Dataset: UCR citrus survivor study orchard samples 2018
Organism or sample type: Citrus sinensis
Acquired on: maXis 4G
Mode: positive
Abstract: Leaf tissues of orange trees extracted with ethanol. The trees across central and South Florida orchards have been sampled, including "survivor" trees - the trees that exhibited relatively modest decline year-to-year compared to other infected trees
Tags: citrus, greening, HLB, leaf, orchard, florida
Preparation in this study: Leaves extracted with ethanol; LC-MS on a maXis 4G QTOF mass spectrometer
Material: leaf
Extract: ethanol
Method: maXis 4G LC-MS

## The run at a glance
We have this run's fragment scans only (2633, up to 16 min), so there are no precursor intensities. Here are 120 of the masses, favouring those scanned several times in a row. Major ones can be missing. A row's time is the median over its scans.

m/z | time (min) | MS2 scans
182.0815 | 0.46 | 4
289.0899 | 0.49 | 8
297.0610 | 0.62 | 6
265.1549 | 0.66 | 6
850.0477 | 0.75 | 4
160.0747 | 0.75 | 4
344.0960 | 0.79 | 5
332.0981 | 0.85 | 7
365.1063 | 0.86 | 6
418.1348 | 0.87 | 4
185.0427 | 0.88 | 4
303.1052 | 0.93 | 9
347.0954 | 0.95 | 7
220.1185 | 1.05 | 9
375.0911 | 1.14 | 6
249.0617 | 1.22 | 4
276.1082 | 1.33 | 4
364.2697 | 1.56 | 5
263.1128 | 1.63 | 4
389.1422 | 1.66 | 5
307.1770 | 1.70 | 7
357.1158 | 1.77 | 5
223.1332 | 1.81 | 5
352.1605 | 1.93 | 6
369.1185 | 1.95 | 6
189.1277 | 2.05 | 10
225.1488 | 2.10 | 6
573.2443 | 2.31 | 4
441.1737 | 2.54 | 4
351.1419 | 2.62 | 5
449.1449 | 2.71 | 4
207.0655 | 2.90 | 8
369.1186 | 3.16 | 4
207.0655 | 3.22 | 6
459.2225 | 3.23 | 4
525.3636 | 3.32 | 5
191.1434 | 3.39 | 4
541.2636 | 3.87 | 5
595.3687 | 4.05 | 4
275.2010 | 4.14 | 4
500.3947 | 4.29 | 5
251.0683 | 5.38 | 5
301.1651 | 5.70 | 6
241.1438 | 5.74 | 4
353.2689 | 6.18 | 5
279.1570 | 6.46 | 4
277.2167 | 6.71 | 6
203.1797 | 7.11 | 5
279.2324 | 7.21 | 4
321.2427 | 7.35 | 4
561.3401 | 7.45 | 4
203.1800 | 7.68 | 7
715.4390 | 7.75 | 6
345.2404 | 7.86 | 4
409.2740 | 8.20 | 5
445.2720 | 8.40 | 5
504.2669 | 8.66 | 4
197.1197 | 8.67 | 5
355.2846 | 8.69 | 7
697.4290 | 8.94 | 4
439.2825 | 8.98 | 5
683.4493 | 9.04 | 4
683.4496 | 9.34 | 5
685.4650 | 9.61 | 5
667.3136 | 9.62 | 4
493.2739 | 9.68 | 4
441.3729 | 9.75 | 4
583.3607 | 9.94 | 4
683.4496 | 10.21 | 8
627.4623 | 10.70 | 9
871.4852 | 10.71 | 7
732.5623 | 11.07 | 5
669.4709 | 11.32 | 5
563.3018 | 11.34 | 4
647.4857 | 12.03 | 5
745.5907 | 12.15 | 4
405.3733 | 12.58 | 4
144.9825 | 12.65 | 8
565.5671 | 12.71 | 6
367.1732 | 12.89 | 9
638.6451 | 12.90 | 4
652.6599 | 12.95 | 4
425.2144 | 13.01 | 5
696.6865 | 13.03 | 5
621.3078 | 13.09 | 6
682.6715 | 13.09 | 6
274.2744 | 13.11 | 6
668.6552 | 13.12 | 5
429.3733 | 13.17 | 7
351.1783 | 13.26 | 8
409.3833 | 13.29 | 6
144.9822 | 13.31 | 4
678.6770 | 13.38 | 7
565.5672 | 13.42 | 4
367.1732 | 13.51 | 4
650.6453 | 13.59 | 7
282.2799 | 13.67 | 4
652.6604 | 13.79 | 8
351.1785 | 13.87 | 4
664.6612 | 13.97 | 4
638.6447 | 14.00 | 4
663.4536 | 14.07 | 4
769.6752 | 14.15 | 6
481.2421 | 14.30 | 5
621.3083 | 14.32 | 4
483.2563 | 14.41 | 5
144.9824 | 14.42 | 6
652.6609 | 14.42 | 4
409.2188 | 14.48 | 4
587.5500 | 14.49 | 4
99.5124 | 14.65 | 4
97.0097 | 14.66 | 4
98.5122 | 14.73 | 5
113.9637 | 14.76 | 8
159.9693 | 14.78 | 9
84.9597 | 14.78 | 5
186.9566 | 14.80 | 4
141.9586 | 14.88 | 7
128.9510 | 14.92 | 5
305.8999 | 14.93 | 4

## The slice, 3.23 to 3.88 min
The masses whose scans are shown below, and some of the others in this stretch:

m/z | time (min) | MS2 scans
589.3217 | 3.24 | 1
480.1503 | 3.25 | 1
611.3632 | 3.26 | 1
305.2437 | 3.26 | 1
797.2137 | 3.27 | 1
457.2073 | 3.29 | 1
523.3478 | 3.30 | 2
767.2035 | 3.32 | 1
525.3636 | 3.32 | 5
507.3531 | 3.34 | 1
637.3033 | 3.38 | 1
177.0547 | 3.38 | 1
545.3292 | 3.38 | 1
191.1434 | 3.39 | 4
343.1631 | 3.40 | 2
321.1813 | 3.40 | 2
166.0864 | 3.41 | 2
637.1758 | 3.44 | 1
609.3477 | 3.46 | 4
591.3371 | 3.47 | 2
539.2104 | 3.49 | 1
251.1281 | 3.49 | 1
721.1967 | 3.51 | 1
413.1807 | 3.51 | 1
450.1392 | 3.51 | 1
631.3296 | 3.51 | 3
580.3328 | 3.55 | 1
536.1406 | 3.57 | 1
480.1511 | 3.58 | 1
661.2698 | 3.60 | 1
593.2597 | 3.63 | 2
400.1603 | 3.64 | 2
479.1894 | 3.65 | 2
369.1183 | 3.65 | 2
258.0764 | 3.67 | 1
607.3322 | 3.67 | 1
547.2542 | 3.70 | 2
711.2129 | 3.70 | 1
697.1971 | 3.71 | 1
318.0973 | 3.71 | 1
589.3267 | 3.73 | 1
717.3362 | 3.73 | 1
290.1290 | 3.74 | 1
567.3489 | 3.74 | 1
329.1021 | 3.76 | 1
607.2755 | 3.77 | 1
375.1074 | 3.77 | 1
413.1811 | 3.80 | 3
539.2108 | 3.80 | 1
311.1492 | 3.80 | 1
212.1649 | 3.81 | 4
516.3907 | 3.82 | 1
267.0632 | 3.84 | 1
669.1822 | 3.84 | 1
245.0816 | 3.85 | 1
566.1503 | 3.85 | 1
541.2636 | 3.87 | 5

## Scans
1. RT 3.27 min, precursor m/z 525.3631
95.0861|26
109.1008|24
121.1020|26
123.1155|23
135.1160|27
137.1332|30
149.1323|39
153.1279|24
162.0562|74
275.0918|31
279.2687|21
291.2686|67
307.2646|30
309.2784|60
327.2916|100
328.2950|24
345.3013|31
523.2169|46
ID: Likely formula C26H52O10 ([M+H]+, ion C26H53O10+).

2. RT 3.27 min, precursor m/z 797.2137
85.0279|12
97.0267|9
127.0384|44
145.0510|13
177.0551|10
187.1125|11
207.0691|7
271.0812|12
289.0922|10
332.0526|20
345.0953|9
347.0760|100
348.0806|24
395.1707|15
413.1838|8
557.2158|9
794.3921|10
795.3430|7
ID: Best ion formula, uncertain: C35H41O21+.
Peaks:
  85.0279 = C4H5O2+
  127.0384 = C6H7O3+
  177.0551 = C10H9O3+
  187.1125 = C13H15O+
  271.0812 = C12H15O7+
  289.0922 = C12H17O8+
  332.0526 = C16H12O8+•
  347.0760 = C17H15O8+
  395.1707 = C20H27O8+

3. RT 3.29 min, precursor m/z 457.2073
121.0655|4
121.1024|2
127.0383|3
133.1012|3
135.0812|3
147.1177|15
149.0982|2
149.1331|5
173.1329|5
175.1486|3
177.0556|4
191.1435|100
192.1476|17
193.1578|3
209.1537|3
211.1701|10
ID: Ion formula C22H33O10+; adduct and structure open.
Peaks:
  121.0655 = C8H9O+
  147.1177 = C11H15+
  149.1331 = C11H17+
  173.1329 = C13H17+
  191.1435 = C13H19O+
  211.1701 = C13H23O2+

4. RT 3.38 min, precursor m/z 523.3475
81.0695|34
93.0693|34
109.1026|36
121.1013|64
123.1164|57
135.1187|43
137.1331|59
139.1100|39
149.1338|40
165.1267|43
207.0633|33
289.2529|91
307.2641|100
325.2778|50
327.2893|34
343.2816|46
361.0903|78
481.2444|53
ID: Best ion formula, uncertain: C26H51O10+.

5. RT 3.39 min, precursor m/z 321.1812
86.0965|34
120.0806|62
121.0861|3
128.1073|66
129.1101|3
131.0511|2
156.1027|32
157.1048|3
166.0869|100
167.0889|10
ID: Level 3: related to the [M+H]+ ion of Valylphenylalanine, CC(C)C(N)C(=O)NC(Cc1ccccc1)C(=O)O, with +C3H4O (+56.0262 Da). Ion C17H25N2O4+, neutral C17H24N2O4. The scaffold is a hypothesis.
Peaks:
  120.0806 = C8H10N+
  128.1073 = C7H14NO+
  166.0869 = C9H12NO2+

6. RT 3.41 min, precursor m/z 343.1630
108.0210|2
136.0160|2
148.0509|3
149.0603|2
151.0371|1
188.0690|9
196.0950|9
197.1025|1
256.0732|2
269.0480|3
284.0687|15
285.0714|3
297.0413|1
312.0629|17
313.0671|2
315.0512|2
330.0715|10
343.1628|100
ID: Appears at about the same time as scan 5, and the two masses fit one molecule, C17H24N2O4, as [M+H]+ there and [M+Na]+ here. The ion is then C17H24N2NaO4+.

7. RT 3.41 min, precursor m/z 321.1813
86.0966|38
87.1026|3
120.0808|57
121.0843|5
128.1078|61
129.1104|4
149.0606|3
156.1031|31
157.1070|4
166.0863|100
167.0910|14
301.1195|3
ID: Likely formula C17H24N2O4 ([M+H]+, ion C17H25N2O4+).
Chance of each structure for C17H24N2O4 [M+H]+:
  CC(=O)NC(CC(C)C)C(=O)NC(Cc1ccccc1)C(=O)O (0.20)
  CCC(C)C(NC(C)=O)C(=O)NC(Cc1ccccc1)C(=O)O (in silico) (0.16)
  not listed (0.64)
Peaks:
  86.0966 = C5H12N+
  120.0808 = C8H10N+
  128.1078 = C7H14NO+
  156.1031 = C8H14NO2+
  166.0863 = C9H12NO2+

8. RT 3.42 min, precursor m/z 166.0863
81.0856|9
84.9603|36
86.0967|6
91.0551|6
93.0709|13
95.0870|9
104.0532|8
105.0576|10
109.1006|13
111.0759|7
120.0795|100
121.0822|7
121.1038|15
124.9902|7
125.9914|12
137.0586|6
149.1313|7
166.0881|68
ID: Fragments with one fitting formula: 86.0967 C5H12N+.

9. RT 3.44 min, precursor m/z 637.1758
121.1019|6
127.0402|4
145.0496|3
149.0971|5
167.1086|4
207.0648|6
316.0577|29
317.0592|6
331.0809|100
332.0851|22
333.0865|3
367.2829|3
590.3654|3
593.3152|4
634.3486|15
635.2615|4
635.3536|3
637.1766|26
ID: Likely formula C29H32O16 ([M+H]+, ion C29H33O16+).
Peaks:
  121.1019 = C9H13+
  149.0971 = C10H13O+
  207.0648 = C11H11O4+
  316.0577 = C16H12O7+•
  331.0809 = C17H15O7+
  637.1766 = C29H33O16+ precursor

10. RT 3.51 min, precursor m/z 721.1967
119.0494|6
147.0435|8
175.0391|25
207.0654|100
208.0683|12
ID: Best ion formula, uncertain: C33H37O18+.
Peaks:
  119.0494 = C8H7O+
  147.0435 = C9H7O2+
  175.0391 = C10H7O3+
  207.0654 = C11H11O4+

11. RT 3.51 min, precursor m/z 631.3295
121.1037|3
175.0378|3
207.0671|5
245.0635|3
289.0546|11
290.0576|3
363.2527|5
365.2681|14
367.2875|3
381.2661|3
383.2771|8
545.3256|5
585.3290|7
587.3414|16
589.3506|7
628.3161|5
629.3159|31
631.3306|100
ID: Likely formula C29H52O13 ([M+Na]+, ion C29H52NaO13+).

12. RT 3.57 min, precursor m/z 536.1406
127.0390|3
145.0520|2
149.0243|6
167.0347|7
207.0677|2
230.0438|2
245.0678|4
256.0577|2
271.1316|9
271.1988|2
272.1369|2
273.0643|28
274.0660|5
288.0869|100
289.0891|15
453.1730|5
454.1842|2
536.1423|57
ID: Likely formula C24H25NO13 ([M+H]+, ion C24H26NO13+).
Peaks:
  149.0243 = C8H5O3+
  167.0347 = C8H7O4+
  273.0643 = C14H11NO5+•
  288.0869 = C15H14NO5+
  536.1423 = C24H26NO13+ precursor

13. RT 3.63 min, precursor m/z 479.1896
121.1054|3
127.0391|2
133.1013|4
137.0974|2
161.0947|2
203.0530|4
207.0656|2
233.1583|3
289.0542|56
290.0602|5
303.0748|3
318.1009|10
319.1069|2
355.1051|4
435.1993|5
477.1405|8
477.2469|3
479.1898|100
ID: Ion formula C22H32NaO10+; adduct and structure open.
Peaks:
  133.1013 = C10H13+
  161.0947 = C9H14NaO+
  203.0530 = C6H12NaO6+
  207.0656 = C11H11O4+
  289.0542 = C9H14NaO9+
  435.1993 = C21H32NaO8+ (loss of CO2)
  479.1898 = C22H32NaO10+ precursor

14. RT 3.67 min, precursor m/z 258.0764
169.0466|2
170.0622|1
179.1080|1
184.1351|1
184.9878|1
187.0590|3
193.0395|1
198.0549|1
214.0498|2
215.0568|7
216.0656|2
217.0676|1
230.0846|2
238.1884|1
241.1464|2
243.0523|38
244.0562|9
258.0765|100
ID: Likely formula C14H11NO4 ([M+H]+, ion C14H12NO4+). This scan alone may not settle the call.
Peaks:
  214.0498 = C12H8NO3+ (loss of C2H4O)
  216.0656 = C12H10NO3+ (loss of C2H2O)
  243.0523 = C13H9NO4+•
  258.0765 = C14H12NO4+ precursor

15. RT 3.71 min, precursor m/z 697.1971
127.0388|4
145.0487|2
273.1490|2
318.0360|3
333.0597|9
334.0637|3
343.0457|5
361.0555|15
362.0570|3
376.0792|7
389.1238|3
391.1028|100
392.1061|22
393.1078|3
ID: Likely formula C31H36O18 ([M+H]+, ion C31H37O18+).
Chance of each structure for C31H36O18 [M+H]+:
  COc1cc(-c2oc3c(OC)c(O)c(OC)c(OC)c3c(=O)c2OC2OC(COC(=O)CC(C)(O)CC(=O)O)C(O)C(O)C2O)ccc1O (0.26)
  not listed (0.74)
Peaks:
  127.0388 = C6H7O3+
  333.0597 = C16H13O8+
  343.0457 = C17H11O8+
  361.0555 = C17H13O9+
  391.1028 = C19H19O9+

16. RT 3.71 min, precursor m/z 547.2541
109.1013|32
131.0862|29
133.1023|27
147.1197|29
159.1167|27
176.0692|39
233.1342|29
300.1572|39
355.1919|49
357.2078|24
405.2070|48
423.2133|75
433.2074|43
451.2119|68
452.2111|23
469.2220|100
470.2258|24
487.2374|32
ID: Ion formula C29H39O10+; adduct and structure open.
Peaks:
  109.1013 = C8H13+
  131.0862 = C10H11+
  159.1167 = C12H15+
  300.1572 = C15H24O6+•
  355.1919 = C22H27O4+
  357.2078 = C22H29O4+
  405.2070 = C26H29O4+
  433.2074 = C20H33O10+
  451.2119 = C27H31O6+
  469.2220 = C27H33O7+ (loss of C2H6O3)

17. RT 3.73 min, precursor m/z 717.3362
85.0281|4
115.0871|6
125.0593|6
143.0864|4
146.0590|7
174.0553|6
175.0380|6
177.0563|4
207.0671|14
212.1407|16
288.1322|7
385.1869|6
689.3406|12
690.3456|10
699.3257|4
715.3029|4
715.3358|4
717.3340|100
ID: Ion C34H47F2N8O5S+; neutral C34H46F2N8O5S, RDBE 15; structure open.
Peaks:
  85.0281 = C4H5O2+
  115.0871 = C5H11N2O+
  125.0593 = C7H9O2+
  212.1407 = C7H19FN3O3+
  689.3406 = C33H47F2N8O4S+ (loss of CO)
  699.3257 = C34H45F2N8O4S+ (loss of H2O)
  717.3340 = C34H47F2N8O5S+ precursor

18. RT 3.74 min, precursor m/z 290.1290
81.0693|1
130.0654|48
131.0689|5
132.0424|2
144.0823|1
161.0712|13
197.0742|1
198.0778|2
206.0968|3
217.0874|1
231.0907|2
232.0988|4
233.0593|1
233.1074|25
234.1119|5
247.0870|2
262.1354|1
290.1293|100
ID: Likely formula C18H15N3O ([M+H]+, ion C18H16N3O+).
Peaks:
  130.0654 = C9H8N+
  161.0712 = C9H9N2O+
  206.0968 = C15H12N+ (loss of C3H4N2O)
  233.1074 = C16H13N2+ (loss of C2H3NO)
  247.0870 = C16H11N2O+ (loss of C2H5N)
  290.1293 = C18H16N3O+ precursor

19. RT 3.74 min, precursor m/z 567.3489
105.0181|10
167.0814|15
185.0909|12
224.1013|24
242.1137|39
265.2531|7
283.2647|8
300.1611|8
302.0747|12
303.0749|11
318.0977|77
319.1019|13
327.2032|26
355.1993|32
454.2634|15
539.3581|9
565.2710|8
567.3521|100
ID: Likely formula C27H46N6O7 ([M+H]+, ion C27H47N6O7+).
Chance of each structure for C27H46N6O7 [M+H]+:
  Cyclo(glycylleucylvalylleucylprolylseryl), CC(C)CC1N=C(O)C(C(C)C)N=C(O)C(CC(C)C)N=C(O)CN=C(O)C(CO)N=C(O)C2CCCN2C1=O (0.21)
  not listed (0.79)
Peaks:
  105.0181 = C3H5O4+
  167.0814 = C8H11N2O2+
  185.0909 = C6H11N5O2+•
  242.1137 = C10H16N3O4+
  265.2531 = C18H33O+
  327.2032 = C15H27N4O4+
  567.3521 = C27H47N6O7+ precursor

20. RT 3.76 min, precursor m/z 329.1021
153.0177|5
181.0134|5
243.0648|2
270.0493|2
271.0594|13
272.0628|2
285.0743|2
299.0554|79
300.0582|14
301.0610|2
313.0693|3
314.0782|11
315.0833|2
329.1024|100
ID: Likely formula C18H16O6 ([M+H]+, ion C18H17O6+). Class: Flavonoids.
Chance of each structure for C18H16O6 [M+H]+:
  COc1cc(OC)c2c(=O)cc(-c3ccc(O)cc3)oc2c1OC (in silico) (0.20)
  2-(4-hydroxyphenyl)-6,7,8-trimethoxychromen-4-one, COc1cc2c(=O)cc(-c3ccc(O)cc3)oc2c(OC)c1OC (0.03)
  not listed (0.77)
Peaks:
  153.0177 = C7H5O4+
  181.0134 = C8H5O5+
  271.0594 = C15H11O5+ (loss of C3H6O)
  299.0554 = C16H11O6+ (loss of C2H6)
  314.0782 = C17H14O6+•
  329.1024 = C18H17O6+ precursor

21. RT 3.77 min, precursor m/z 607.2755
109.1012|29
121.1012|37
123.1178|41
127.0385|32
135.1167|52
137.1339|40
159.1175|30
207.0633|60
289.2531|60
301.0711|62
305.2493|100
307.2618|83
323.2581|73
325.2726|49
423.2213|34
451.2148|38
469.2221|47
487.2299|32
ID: Best ion formula, uncertain: C31H43O12+.

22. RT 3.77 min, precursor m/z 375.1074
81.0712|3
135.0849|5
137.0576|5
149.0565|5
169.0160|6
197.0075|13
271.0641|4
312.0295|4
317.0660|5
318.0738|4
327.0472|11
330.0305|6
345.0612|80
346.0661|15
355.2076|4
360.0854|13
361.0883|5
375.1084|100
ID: Likely formula C19H18O8 ([M+H]+, ion C19H19O8+).
Chance of each structure for C19H18O8 [M+H]+:
  8,3'-Dihydroxy-5,6,7,4'-tetramethoxyflavone, COc1ccc(-c2cc(=O)c3c(OC)c(OC)c(OC)c(O)c3o2)cc1O (0.14)
  Gardenin D, COc1ccc(-c2cc(=O)c3c(O)c(OC)c(OC)c(OC)c3o2)cc1O (0.05)
  8-Methoxycirsilineol, COc1cc(-c2cc(=O)c3c(O)c(OC)c(OC)c(OC)c3o2)ccc1O (0.05)
  COc1cc(-c2cc(=O)c3c(OC)c(O)c(OC)c(OC)c3o2)ccc1O (0.04)
  not listed (0.72)
Peaks:
  197.0075 = C8H5O6+
  317.0660 = C16H13O7+ (loss of C3H6O)
  345.0612 = C17H13O8+ (loss of C2H6)
  360.0854 = C18H16O8+•
  375.1084 = C19H19O8+ precursor

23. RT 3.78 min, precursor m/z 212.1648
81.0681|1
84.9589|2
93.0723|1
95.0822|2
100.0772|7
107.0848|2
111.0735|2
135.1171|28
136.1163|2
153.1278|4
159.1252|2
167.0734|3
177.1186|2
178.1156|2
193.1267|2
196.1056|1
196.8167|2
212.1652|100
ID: Ion formula C12H22NO2+; adduct and structure open.
Peaks:
  107.0848 = C8H11+
  135.1171 = C10H15+ (loss of C2H7NO2)
  153.1278 = C10H17O+ (loss of C2H5NO)
  212.1652 = C12H22NO2+ precursor

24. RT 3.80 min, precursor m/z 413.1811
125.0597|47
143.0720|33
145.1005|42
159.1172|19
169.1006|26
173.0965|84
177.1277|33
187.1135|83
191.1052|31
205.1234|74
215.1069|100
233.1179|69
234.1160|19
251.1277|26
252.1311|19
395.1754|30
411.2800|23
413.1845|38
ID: Ion formula C20H29O9+; adduct and structure open.
Peaks:
  125.0597 = C7H9O2+
  145.1005 = C11H13+
  159.1172 = C12H15+
  169.1006 = C13H13+
  173.0965 = C12H13O+
  177.1277 = C12H17O+
  205.1234 = C13H17O2+
  215.1069 = C14H15O2+
  233.1179 = C14H17O3+
  251.1277 = C14H19O4+
  413.1845 = C20H29O9+ precursor

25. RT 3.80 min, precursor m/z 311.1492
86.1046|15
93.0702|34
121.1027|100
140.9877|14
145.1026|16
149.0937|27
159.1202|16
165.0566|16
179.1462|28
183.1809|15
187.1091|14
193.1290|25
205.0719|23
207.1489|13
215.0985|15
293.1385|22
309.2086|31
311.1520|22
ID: Best ion formula, uncertain: C16H23O6+. Some main peaks are unassigned, so the spectrum may be mixed.

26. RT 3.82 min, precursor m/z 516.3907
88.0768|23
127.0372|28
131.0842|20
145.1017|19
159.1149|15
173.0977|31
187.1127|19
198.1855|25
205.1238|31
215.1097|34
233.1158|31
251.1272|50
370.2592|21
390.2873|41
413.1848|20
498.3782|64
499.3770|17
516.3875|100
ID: Fragments with one fitting formula: 145.1017 C11H13+.

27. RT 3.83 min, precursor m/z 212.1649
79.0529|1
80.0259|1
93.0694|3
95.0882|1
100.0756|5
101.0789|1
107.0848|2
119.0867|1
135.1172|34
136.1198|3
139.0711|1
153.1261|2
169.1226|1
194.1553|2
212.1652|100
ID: Ion formula C12H22NO2+; adduct and structure open. This scan alone may not settle the call.
Peaks:
  93.0694 = C7H9+
  100.0756 = C5H10NO+
  107.0848 = C8H11+
  135.1172 = C10H15+ (loss of C2H7NO2)
  212.1652 = C12H22NO2+ precursor

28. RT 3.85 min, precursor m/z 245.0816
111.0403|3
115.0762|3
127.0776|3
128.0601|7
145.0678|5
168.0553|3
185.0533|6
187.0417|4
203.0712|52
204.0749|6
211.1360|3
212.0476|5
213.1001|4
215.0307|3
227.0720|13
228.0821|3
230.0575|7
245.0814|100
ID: Likely formula C14H12O4 ([M+H]+, ion C14H13O4+). This scan alone may not settle the call.
Peaks:
  203.0712 = C12H11O3+ (loss of C2H2O)
  212.0476 = C13H8O3+•
  230.0575 = C13H10O4+•
  245.0814 = C14H13O4+ precursor

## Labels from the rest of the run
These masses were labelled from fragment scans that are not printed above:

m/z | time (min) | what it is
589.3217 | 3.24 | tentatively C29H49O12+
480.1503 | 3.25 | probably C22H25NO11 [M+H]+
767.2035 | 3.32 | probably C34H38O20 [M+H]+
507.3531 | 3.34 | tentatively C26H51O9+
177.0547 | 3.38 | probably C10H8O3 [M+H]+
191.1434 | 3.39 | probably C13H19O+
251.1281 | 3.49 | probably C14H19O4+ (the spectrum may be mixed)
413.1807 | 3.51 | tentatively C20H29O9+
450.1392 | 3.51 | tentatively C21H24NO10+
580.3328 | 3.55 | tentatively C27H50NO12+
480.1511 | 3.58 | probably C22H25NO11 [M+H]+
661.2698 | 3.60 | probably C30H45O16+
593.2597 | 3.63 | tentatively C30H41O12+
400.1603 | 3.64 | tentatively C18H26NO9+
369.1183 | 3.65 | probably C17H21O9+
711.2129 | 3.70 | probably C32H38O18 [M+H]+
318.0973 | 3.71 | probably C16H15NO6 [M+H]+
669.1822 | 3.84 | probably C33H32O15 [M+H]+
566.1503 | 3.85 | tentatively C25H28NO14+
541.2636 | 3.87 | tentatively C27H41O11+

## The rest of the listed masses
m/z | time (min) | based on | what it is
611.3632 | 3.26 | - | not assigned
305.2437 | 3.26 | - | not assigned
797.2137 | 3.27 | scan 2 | tentatively C35H41O21+
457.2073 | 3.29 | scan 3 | C22H33O10+
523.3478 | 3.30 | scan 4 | tentatively C26H51O10+
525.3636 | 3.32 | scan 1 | probably C26H52O10 [M+H]+
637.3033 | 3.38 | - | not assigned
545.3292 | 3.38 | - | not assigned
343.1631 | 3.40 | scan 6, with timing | probably [M+Na]+ of the molecule that gives 321.1813 (C17H24N2O4)
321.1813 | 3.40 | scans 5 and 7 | probably C17H24N2O4 [M+H]+
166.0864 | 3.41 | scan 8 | not assigned
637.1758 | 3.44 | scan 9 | probably C29H32O16 [M+H]+
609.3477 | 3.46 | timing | probably [M+H]+ of the molecule that gives 631.3296 (C29H52O13)
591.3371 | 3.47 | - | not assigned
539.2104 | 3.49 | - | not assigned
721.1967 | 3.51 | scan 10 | tentatively C33H37O18+
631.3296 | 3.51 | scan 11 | probably C29H52O13 [M+Na]+
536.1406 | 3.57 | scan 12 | probably C24H25NO13 [M+H]+
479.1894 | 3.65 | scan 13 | C22H32NaO10+
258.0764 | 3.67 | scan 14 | probably C14H11NO4 [M+H]+
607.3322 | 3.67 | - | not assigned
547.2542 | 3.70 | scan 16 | C29H39O10+
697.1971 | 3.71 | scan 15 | probably C31H36O18 [M+H]+
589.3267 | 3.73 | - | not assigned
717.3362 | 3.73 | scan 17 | C34H47F2N8O5S+
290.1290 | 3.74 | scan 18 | probably C18H15N3O [M+H]+
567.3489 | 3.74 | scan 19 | probably C27H46N6O7 [M+H]+
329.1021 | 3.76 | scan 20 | probably C18H16O6 [M+H]+
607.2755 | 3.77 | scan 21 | tentatively C31H43O12+
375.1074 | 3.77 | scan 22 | probably C19H18O8 [M+H]+
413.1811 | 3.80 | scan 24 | C20H29O9+
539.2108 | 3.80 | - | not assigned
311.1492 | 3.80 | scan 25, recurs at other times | tentatively C16H23O6+ (the spectrum may be mixed) (perhaps background, or a peak's tail)
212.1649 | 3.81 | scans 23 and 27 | C12H22NO2+
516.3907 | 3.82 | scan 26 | not assigned
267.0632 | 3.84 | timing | probably [M+Na]+ of the molecule that gives 245.0816 (C14H12O4)
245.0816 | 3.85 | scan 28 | probably C14H12O4 [M+H]+

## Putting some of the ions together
- At 3.40 min, 2 masses probably come from one molecule, C17H24N2O4: 321.1813 [M+H]+ and 343.1631 [M+Na]+.
- At 3.51 min, 2 masses probably come from one molecule, C29H52O13: 631.3296 [M+Na]+ and 609.3477 [M+H]+.
- At 3.85 min, 2 masses probably come from one molecule, C14H12O4: 245.0816 [M+H]+ and 267.0632 [M+Na]+.